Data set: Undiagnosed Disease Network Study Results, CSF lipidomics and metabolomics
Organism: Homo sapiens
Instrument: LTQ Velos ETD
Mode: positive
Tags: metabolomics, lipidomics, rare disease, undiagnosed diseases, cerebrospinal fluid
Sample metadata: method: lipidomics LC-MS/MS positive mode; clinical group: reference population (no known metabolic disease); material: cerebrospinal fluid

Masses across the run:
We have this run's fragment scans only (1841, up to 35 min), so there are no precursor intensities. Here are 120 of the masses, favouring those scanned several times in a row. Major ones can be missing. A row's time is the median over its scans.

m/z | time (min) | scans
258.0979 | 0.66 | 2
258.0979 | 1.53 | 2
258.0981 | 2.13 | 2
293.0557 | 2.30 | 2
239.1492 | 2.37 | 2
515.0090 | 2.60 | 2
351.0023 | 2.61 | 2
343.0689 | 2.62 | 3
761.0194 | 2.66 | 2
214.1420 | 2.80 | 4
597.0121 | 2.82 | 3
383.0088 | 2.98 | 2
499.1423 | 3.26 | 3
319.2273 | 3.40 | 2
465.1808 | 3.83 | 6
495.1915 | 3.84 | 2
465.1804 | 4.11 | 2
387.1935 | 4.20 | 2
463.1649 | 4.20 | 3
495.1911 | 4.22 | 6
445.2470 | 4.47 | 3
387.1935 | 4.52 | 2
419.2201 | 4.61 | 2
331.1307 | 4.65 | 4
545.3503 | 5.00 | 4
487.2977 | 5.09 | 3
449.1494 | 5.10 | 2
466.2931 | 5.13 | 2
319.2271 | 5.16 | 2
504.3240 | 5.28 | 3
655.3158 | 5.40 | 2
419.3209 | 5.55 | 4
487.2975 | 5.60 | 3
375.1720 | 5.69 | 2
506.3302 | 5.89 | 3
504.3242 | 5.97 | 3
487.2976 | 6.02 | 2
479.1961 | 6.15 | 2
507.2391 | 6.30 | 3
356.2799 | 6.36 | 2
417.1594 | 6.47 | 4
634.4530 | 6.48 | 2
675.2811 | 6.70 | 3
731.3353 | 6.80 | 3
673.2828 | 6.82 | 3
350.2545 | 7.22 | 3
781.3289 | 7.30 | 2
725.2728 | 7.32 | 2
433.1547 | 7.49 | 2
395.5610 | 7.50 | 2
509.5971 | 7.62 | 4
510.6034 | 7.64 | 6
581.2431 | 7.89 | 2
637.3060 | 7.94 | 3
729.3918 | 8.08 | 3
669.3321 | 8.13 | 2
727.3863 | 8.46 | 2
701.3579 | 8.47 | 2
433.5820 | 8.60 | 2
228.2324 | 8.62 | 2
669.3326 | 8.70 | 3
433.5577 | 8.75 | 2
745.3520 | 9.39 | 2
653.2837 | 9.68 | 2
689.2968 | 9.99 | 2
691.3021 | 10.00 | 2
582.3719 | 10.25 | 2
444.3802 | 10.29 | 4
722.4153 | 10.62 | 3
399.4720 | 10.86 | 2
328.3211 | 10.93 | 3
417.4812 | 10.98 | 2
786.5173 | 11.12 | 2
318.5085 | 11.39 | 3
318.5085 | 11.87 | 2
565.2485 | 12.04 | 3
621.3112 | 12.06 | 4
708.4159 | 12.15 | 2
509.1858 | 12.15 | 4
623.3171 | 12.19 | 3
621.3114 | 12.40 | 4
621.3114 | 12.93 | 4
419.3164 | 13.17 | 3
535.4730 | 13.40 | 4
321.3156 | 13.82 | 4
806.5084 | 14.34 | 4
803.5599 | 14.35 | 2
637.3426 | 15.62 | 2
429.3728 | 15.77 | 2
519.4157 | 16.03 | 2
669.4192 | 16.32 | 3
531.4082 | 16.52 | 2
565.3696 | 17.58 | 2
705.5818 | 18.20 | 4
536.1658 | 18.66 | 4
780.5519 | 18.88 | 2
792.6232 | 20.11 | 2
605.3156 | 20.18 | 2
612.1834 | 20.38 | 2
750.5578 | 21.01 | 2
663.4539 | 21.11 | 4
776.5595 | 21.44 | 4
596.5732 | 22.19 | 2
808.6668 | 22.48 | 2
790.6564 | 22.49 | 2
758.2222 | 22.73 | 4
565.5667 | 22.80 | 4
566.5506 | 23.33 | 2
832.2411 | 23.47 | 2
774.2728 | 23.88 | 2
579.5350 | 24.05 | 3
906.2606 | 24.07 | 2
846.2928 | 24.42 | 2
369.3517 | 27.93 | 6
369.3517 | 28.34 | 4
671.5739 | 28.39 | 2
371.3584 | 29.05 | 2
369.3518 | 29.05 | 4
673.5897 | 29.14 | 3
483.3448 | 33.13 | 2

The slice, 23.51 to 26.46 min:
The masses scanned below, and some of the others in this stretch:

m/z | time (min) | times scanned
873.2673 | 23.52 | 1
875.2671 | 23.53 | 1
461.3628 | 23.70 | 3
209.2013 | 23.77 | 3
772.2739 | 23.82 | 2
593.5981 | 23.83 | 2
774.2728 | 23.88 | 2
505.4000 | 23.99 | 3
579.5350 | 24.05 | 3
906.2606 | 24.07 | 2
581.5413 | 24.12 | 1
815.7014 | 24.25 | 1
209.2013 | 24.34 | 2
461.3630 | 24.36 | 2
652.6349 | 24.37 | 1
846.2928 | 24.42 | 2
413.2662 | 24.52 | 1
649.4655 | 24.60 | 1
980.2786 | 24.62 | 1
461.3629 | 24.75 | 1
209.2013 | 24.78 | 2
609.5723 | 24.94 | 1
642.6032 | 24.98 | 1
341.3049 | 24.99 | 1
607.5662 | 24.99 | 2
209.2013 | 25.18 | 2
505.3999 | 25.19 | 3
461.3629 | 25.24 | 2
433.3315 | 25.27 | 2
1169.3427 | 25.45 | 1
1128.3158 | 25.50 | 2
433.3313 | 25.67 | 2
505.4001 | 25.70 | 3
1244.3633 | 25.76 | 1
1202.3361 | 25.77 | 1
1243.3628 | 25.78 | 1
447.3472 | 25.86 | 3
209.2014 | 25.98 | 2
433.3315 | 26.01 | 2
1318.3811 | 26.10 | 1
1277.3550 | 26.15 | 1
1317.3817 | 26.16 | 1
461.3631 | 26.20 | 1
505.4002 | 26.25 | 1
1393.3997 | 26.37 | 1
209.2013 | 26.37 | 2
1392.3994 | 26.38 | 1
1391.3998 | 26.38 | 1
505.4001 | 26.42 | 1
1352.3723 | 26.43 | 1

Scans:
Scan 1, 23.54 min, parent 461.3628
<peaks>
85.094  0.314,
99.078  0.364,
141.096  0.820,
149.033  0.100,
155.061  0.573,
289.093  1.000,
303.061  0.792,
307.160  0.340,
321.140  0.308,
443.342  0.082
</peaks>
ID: The ion is C29H49O4+. A better scan would help confirm this. Much of the strong signal is not assigned to this ion.

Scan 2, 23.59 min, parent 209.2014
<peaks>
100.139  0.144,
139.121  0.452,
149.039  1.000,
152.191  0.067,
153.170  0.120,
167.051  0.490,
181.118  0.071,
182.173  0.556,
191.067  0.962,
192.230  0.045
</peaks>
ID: The ion is C13H25N2+. A better scan would help confirm this. Much of the strong signal is not assigned to this ion.

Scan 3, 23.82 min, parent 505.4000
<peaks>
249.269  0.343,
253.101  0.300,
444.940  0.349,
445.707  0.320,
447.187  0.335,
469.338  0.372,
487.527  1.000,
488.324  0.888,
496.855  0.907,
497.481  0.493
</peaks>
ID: Best ion formula, uncertain: C30H53N2O4+. A better scan would help confirm this. Much of the strong signal is not assigned to this ion.

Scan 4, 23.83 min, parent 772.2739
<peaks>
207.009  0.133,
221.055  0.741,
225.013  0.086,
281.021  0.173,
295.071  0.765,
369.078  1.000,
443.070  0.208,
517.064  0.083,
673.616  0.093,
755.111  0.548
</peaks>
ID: Reads as siloxane background ion. A better scan would help confirm this. Estimated probability 0.93.

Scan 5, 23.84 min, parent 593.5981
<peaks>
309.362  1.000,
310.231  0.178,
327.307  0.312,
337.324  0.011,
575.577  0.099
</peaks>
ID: Best ion formula, uncertain: C38H77N2O2+. A better scan would help confirm this. Much of the strong signal is not assigned to this ion.

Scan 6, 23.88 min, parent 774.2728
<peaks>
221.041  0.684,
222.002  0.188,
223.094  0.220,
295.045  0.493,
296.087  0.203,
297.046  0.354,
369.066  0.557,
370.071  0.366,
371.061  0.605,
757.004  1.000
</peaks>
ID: Reads as siloxane background ion. A better scan would help confirm this. Estimated probability 0.93.

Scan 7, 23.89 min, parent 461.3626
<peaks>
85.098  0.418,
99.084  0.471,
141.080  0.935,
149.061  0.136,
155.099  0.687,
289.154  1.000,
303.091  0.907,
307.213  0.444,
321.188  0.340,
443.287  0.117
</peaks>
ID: The ion is C29H49O4+. A better scan would help confirm this. Much of the strong signal is not assigned to this ion.

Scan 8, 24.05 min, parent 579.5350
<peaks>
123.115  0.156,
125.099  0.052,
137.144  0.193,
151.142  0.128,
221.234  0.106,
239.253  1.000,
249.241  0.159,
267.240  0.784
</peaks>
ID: The ion is C37H71O4+. A better scan would help confirm this.

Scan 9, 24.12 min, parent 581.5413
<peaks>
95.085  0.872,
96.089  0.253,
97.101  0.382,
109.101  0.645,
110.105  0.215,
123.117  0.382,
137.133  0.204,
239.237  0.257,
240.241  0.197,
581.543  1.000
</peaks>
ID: Low-mass fragments fit 137.133 C10H17+, 123.117 C9H15+, 109.101 C8H13+, 97.101 C7H13+.

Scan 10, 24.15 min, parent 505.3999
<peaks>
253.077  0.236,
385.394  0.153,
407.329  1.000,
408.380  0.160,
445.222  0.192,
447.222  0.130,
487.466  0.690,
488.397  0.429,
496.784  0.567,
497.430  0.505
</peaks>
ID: Best ion formula, uncertain: C30H53N2O4+. A better scan would help confirm this.

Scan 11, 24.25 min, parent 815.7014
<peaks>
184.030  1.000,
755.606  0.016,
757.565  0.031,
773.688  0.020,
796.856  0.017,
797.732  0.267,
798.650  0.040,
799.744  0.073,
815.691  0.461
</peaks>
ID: Best ion formula, uncertain: C47H96N2O6P+. Estimated probability 0.57.

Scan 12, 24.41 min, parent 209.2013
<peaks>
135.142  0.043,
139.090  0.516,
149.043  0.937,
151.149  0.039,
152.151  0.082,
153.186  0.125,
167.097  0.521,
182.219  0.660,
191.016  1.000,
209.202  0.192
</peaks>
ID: Best ion formula, uncertain: C13H25N2+. A better scan would help confirm this. Much of the strong signal is not assigned to this ion.

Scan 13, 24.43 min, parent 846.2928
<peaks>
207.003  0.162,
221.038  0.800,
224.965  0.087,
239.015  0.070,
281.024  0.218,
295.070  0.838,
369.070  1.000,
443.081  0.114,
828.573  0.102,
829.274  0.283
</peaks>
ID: Reads as siloxane background ion. A better scan would help confirm this. Estimated probability 0.93.

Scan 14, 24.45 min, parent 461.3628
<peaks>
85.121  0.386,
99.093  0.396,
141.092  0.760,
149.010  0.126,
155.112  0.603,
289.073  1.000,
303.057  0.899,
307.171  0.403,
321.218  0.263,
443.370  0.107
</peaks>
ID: The ion is C29H49O4+. A better scan would help confirm this. Much of the strong signal is not assigned to this ion.

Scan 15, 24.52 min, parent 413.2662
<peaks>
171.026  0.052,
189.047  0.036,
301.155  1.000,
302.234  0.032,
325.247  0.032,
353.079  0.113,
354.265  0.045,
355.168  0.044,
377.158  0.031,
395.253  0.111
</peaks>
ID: Best ion formula, uncertain: C24H38NaO4+. Another ion of the same compound would help confirm this.

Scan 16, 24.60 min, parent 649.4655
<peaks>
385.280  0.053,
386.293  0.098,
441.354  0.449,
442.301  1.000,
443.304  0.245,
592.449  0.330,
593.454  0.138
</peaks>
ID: Best ion formula, uncertain: C42H64O3P+. The selected precursor is its M+2 isotope peak. Estimated probability 0.58.

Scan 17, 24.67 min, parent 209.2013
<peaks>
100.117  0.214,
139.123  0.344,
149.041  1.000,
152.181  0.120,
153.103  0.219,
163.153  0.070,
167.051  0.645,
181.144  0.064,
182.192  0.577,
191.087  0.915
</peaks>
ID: The ion is C13H25N2+. A better scan would help confirm this. Much of the strong signal is not assigned to this ion.

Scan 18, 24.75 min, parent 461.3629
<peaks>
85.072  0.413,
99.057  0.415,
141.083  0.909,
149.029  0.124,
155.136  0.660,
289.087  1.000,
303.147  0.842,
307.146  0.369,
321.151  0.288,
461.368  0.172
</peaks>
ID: The ion is C29H49O4+. A better scan would help confirm this. Much of the strong signal is not assigned to this ion.

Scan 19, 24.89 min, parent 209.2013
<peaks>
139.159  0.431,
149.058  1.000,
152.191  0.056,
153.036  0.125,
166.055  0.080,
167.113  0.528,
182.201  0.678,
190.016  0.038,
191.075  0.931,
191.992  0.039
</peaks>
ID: The ion is C13H25N2+. A better scan would help confirm this. Much of the strong signal is not assigned to this ion.

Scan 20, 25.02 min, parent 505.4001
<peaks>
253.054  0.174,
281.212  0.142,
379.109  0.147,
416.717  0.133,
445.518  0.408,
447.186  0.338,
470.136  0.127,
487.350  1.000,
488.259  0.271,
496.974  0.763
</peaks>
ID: Best ion formula, uncertain: C30H53N2O4+. A better scan would help confirm this. Much of the strong signal is not assigned to this ion.

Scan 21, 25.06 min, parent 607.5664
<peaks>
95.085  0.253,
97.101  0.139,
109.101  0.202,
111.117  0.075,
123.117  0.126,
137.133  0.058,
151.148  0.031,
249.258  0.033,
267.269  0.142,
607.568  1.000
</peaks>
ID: The ion is C39H75O4+. Estimated probability 1.00. Likely class: Glycerolipids.
Annotated peaks:
95.085 C7H11+
97.101 C7H13+
109.101 C8H13+
111.117 C8H15+
123.117 C9H15+
137.133 C10H17+
151.148 C11H19+
249.258 C18H33+
267.269 C18H35O+
607.568 C39H75O4+ (precursor)

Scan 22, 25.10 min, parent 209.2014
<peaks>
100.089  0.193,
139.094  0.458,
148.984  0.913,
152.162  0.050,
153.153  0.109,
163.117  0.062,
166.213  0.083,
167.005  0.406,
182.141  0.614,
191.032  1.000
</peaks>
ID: The ion is C13H25N2+. A better scan would help confirm this. Much of the strong signal is not assigned to this ion.

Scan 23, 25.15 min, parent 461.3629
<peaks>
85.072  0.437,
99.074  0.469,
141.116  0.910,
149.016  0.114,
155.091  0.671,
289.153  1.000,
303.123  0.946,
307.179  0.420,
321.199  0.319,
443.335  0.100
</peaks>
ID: The ion is C29H49O4+. A better scan would help confirm this. Much of the strong signal is not assigned to this ion.

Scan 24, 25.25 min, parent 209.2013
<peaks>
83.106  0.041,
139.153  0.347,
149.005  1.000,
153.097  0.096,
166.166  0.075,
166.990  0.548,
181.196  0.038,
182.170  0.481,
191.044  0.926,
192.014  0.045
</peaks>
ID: The ion is C13H25N2+. A better scan would help confirm this. Much of the strong signal is not assigned to this ion.

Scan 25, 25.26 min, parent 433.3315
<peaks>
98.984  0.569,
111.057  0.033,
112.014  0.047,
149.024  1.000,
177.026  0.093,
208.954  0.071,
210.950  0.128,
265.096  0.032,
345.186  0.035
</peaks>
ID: Best ion formula, uncertain: C27H45O4+. Estimated probability 0.58.
Annotated peaks:
149.024 C8H5O3+
Possible structures for C27H44O4 [M+H]+ (probability):
2-O-decyl 1-O-nonyl benzene-1,2-dicarboxylate, CCCCCCCCCCOC(=O)c1ccccc1C(=O)OCCCCCCCCC 16%
not listed 84%

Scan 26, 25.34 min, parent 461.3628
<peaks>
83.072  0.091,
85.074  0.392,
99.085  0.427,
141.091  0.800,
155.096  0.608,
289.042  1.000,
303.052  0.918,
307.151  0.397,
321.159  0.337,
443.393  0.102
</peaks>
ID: The ion is C29H49O4+. A better scan would help confirm this. Much of the strong signal is not assigned to this ion.

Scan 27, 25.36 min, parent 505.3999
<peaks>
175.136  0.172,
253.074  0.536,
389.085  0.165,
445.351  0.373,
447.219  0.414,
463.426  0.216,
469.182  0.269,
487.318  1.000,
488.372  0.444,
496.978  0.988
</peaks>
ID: Best ion formula, uncertain: C30H53N2O4+. A better scan would help confirm this.

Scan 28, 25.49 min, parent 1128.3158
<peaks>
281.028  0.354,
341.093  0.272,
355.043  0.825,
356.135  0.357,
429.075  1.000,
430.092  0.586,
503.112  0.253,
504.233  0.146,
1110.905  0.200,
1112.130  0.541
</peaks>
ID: Reads as siloxane background ion. A better scan would help confirm this. Estimated probability 0.93.

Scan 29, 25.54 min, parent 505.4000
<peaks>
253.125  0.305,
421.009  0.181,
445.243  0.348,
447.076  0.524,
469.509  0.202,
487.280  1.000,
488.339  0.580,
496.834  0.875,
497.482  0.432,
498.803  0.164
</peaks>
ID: Best ion formula, uncertain: C30H53N2O4+. A better scan would help confirm this. Much of the strong signal is not assigned to this ion.

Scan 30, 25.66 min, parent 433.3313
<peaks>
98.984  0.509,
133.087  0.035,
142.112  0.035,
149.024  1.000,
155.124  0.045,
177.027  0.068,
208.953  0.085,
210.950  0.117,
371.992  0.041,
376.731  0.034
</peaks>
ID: Best ion formula, uncertain: C27H45O4+. Estimated probability 0.58.
Annotated peaks:
149.024 C8H5O3+
Possible structures for C27H44O4 [M+H]+ (probability):
2-O-decyl 1-O-nonyl benzene-1,2-dicarboxylate, CCCCCCCCCCOC(=O)c1ccccc1C(=O)OCCCCCCCCC 16%
not listed 84%

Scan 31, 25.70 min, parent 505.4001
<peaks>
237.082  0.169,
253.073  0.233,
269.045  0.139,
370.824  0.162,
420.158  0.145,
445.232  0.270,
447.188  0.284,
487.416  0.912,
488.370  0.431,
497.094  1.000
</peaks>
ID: Best ion formula, uncertain: C30H53N2O4+. A better scan would help confirm this. Much of the strong signal is not assigned to this ion.

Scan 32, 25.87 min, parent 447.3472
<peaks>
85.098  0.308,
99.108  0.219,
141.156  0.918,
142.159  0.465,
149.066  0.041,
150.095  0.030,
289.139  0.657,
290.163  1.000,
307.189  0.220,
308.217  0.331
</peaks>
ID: Best ion formula, uncertain: C28H47O4+. A better scan would help confirm this. Much of the strong signal is not assigned to this ion.

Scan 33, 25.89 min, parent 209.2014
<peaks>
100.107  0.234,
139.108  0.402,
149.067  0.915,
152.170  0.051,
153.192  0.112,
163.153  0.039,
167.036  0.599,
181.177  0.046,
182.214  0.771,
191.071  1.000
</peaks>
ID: The ion is C13H25N2+. A better scan would help confirm this. Much of the strong signal is not assigned to this ion.

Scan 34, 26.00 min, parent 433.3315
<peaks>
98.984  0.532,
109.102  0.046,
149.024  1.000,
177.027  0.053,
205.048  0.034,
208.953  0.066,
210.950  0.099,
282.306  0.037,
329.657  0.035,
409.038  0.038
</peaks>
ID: Best ion formula, uncertain: C27H45O4+. Estimated probability 0.58.
Annotated peaks:
109.102 C8H13+
149.024 C8H5O3+
Possible structures for C27H44O4 [M+H]+ (probability):
2-O-decyl 1-O-nonyl benzene-1,2-dicarboxylate, CCCCCCCCCCOC(=O)c1ccccc1C(=O)OCCCCCCCCC 16%
not listed 84%

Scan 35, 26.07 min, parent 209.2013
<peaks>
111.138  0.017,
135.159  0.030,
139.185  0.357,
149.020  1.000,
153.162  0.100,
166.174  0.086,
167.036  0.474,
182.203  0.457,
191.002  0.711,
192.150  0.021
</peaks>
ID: The ion is C13H25N2+. A better scan would help confirm this. Much of the strong signal is not assigned to this ion.

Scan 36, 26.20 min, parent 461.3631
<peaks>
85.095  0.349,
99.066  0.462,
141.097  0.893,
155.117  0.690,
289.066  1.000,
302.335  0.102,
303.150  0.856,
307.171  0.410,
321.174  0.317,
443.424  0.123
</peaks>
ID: Best ion formula, uncertain: C29H49O4+. A better scan would help confirm this. Much of the strong signal is not assigned to this ion.

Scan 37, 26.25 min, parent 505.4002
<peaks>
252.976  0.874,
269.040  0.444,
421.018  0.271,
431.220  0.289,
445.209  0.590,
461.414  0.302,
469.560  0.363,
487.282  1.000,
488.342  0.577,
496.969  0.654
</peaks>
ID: Reads as siloxane background ion. A better scan would help confirm this. Estimated probability 0.93.

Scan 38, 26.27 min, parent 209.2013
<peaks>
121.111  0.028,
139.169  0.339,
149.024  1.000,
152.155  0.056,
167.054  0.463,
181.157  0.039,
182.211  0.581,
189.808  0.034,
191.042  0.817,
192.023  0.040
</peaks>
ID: The ion is C13H25N2+. A better scan would help confirm this. Much of the strong signal is not assigned to this ion.

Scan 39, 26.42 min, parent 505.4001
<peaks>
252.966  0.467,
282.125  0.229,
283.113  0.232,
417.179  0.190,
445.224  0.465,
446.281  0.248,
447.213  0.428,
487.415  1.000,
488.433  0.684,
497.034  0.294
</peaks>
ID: Best ion formula, uncertain: C30H53N2O4+. A better scan would help confirm this. Much of the strong signal is not assigned to this ion.

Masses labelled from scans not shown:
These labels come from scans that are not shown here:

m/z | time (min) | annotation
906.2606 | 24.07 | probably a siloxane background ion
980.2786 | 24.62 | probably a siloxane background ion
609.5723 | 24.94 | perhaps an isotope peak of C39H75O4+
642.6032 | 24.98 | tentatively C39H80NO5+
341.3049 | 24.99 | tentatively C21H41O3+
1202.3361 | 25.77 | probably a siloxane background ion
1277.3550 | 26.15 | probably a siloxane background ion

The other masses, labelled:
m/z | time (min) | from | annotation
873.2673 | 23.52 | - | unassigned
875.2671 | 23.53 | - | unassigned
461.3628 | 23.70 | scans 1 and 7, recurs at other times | probably C29H49O4+ (the spectrum may be mixed) (perhaps background, or a peak's tail)
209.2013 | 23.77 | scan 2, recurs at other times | probably C13H25N2+ (the spectrum may be mixed) (perhaps background, or a peak's tail)
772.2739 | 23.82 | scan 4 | probably a siloxane background ion
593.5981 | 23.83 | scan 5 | tentatively C38H77N2O2+ (the spectrum may be mixed)
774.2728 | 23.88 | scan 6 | probably a siloxane background ion
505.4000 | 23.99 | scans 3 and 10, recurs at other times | tentatively C30H53N2O4+ (the spectrum may be mixed) (perhaps background, or a peak's tail)
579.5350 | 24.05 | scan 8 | probably C37H71O4+
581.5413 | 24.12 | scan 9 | unassigned
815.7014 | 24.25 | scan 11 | tentatively C47H96N2O6P+
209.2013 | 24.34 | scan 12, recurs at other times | tentatively C13H25N2+ (the spectrum may be mixed) (perhaps background, or a peak's tail)
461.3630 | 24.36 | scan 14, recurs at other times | probably C29H49O4+ (the spectrum may be mixed) (perhaps background, or a peak's tail)
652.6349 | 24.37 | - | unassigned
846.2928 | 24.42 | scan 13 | probably a siloxane background ion
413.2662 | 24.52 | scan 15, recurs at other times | tentatively C24H38NaO4+ (perhaps background, or a peak's tail)
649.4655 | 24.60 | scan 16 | perhaps an isotope peak of C42H64O3P+
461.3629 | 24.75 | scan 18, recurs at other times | probably C29H49O4+ (the spectrum may be mixed) (perhaps background, or a peak's tail)
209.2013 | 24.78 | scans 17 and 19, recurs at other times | probably C13H25N2+ (the spectrum may be mixed) (perhaps background, or a peak's tail)
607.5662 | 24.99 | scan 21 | C39H75O4+
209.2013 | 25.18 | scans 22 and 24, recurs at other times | probably C13H25N2+ (the spectrum may be mixed) (perhaps background, or a peak's tail)
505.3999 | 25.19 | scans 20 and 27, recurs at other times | tentatively C30H53N2O4+ (the spectrum may be mixed) (perhaps background, or a peak's tail)
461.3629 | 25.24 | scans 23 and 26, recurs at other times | probably C29H49O4+ (the spectrum may be mixed) (perhaps background, or a peak's tail)
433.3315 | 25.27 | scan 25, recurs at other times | tentatively C27H45O4+ (perhaps background, or a peak's tail)
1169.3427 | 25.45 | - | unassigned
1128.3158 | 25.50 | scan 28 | probably a siloxane background ion
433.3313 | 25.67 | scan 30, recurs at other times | tentatively C27H45O4+ (perhaps background, or a peak's tail)
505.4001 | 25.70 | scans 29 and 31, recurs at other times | tentatively C30H53N2O4+ (the spectrum may be mixed) (perhaps background, or a peak's tail)
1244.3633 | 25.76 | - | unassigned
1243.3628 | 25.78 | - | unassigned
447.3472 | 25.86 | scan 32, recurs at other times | tentatively C28H47O4+ (the spectrum may be mixed) (perhaps background, or a peak's tail)
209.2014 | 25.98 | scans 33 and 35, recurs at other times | probably C13H25N2+ (the spectrum may be mixed) (perhaps background, or a peak's tail)
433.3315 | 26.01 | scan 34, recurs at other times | tentatively C27H45O4+ (perhaps background, or a peak's tail)
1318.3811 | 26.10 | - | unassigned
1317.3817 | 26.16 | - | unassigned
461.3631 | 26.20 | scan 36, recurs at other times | tentatively C29H49O4+ (the spectrum may be mixed) (perhaps background, or a peak's tail)
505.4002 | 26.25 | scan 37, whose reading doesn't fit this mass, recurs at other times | unassigned (perhaps background, or a peak's tail)
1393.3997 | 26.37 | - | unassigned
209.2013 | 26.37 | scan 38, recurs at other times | probably C13H25N2+ (the spectrum may be mixed) (perhaps background, or a peak's tail)
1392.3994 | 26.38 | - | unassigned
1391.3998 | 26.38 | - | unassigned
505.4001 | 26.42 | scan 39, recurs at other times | tentatively C30H53N2O4+ (the spectrum may be mixed) (perhaps background, or a peak's tail)
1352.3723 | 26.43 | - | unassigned